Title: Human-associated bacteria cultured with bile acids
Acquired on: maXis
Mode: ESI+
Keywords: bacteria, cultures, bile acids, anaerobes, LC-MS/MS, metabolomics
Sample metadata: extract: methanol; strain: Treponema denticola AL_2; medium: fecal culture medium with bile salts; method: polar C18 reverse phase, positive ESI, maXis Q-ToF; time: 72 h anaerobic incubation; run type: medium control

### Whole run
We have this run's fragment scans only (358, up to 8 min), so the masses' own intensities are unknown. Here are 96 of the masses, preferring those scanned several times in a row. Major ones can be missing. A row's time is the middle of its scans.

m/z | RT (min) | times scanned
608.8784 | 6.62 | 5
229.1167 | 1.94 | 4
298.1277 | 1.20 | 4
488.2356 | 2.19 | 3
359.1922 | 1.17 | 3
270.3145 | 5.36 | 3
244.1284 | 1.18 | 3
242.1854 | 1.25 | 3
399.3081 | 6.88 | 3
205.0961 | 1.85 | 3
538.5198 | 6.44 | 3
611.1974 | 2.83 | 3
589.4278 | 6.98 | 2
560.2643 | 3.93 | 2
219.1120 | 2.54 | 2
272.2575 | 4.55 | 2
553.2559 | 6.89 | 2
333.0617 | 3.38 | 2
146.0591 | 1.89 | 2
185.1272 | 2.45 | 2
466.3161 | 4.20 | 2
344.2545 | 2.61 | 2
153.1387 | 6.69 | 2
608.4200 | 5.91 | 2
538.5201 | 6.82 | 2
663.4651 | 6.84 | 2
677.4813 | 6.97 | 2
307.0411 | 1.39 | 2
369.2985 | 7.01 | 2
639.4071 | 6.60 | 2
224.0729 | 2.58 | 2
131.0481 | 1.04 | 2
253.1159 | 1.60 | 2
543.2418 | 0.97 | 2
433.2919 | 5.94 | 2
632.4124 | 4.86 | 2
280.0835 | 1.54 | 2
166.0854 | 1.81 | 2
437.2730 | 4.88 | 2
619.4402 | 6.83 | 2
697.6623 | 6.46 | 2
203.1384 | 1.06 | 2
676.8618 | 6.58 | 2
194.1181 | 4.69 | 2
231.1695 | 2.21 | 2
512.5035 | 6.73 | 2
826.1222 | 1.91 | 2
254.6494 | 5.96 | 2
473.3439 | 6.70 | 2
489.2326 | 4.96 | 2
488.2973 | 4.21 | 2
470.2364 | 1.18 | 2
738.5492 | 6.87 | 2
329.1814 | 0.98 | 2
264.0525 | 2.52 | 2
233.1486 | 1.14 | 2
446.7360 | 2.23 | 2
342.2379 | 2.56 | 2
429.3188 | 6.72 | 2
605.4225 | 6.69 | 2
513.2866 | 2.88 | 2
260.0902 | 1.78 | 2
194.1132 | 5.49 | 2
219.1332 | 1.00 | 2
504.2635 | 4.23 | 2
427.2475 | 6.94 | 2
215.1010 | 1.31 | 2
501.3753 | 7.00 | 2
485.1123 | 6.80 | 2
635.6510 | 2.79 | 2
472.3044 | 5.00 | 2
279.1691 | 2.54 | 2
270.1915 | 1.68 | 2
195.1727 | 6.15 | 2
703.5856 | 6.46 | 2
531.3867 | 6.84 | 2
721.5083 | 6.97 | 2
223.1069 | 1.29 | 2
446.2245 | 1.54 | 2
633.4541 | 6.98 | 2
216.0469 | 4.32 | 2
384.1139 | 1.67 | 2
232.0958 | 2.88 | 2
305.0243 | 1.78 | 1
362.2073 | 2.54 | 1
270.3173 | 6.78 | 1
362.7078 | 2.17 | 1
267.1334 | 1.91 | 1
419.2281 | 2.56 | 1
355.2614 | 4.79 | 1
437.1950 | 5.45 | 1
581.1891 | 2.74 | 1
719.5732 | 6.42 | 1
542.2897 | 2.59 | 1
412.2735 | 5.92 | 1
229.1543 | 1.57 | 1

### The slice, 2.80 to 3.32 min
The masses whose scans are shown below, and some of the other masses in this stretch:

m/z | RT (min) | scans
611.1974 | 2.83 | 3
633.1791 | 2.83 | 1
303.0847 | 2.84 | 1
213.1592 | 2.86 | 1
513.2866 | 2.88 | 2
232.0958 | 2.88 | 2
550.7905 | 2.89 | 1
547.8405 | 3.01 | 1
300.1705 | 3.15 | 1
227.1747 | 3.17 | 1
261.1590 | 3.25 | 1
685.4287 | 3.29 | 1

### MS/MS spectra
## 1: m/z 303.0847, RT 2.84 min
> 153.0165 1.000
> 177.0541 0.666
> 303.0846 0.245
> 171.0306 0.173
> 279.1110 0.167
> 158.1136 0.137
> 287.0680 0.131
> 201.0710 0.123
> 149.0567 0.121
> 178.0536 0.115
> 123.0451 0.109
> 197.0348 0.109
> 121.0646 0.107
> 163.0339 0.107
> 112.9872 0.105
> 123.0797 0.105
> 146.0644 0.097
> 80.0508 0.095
Ion formula probably C16H15O6+. Much of the strong signal is not assigned to this ion.

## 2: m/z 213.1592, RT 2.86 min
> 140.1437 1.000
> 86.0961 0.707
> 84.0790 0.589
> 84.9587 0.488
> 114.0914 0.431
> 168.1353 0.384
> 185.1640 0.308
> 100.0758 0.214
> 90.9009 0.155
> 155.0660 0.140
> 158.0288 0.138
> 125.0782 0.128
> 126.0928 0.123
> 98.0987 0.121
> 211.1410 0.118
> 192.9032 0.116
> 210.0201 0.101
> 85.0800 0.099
Ion formula probably C11H21N2O2+. Class: Carboxylic acids and derivatives.
Assigned peaks:
- 86.0961 C5H12N+
- 100.0758 C5H10NO+
- 114.0914 C6H12NO+ (C5H9NO lost)
- 140.1437 C9H18N+ (C2H3NO2 lost)
- 185.1640 C10H21N2O+ (CO lost)

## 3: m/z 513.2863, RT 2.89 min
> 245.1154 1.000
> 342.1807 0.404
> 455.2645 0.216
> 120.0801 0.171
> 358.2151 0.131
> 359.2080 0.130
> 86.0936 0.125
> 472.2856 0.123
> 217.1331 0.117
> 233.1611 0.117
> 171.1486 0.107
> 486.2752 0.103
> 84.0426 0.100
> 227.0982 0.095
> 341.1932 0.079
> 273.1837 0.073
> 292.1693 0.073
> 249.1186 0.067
Mass differences fit HCN to 486.2752. Fragments with one fitting formula: 120.0801 C8H10N+. Possible markers: 120.0801 (phenylalanine immonium). Formula: undetermined. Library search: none.

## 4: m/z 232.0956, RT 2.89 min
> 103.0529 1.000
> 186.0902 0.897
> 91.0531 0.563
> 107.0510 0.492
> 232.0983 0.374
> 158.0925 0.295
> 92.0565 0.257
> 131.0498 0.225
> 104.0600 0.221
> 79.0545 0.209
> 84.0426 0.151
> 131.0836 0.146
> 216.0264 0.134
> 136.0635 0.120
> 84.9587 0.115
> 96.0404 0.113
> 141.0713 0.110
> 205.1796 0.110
Ion formula C13H14NO3+; adduct and structure open. A better scan would help confirm this.

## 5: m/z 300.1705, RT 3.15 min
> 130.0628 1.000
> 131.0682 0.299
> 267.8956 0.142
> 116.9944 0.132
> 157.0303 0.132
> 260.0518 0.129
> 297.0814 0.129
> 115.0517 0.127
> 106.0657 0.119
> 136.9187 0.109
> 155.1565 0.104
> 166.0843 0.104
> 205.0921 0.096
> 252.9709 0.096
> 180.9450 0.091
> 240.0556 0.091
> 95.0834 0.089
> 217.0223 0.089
Ion formula probably C17H22N3O2+. Much of the strong signal is not assigned to this ion.

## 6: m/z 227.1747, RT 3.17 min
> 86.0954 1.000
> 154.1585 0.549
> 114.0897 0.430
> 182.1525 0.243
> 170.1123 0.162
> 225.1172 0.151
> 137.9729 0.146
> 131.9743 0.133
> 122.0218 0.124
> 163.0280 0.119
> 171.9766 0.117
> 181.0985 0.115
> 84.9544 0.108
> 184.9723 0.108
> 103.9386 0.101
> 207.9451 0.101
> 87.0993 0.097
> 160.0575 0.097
Ion formula probably C12H23N2O2+. Much of the strong signal is not assigned to this ion.

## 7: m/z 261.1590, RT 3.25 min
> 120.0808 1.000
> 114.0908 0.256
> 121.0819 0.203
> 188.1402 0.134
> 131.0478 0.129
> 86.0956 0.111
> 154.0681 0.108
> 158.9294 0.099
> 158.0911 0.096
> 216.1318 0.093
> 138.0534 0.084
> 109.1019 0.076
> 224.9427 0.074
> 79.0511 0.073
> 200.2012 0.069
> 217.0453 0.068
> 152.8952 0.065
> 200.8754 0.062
Ion formula probably C15H21N2O2+.
Assigned peaks:
- 86.0956 C5H12N+
- 109.1019 C8H13+
- 114.0908 C6H12NO+
- 120.0808 C8H10N+

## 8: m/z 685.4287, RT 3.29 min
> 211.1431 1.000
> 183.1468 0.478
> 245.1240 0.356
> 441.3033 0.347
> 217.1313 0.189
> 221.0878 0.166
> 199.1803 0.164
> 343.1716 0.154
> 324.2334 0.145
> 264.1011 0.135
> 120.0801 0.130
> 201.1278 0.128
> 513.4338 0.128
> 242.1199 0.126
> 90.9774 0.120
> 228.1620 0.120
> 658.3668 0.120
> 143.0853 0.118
Ion formula probably C36H57N6O7+.
Chance of each structure for C36H56N6O7 [M+H]+:
- CCC(C)C(NC(=O)C(NC(=O)C1CCCN1C(=O)C(Cc1ccccc1)NC(=O)C1CCCN1)C(C)CC)C(=O)NC(C(=O)O)C(C)C: 0.22
- something else: 0.78
Assigned peaks:
- 120.0801 C8H10N+
- 143.0853 C11H11+
- 199.1803 C11H23N2O+
- 201.1278 C14H17O+
- 211.1431 C11H19N2O2+
- 221.0878 C6H13N4O5+
- 228.1620 C15H20N2+•
- 245.1240 C9H17N4O4+
- 264.1011 C17H14NO2+
- 324.2334 C22H30NO+
- 343.1716 C13H23N6O5+
- 441.3033 C17H41N6O7+

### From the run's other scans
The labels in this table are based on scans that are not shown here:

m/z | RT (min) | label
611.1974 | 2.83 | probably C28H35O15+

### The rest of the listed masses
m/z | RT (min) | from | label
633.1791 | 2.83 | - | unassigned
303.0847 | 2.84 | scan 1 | tentatively C16H15O6+ (the spectrum may be mixed)
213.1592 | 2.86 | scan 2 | tentatively C11H21N2O2+
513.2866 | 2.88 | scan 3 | unassigned
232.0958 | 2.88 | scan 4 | probably C13H14NO3+
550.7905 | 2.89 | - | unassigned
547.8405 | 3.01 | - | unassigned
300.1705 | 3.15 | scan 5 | tentatively C17H22N3O2+ (the spectrum may be mixed)
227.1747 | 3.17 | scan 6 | tentatively C12H23N2O2+ (the spectrum may be mixed)
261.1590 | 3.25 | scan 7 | tentatively C15H21N2O2+
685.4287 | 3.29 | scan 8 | tentatively C36H57N6O7+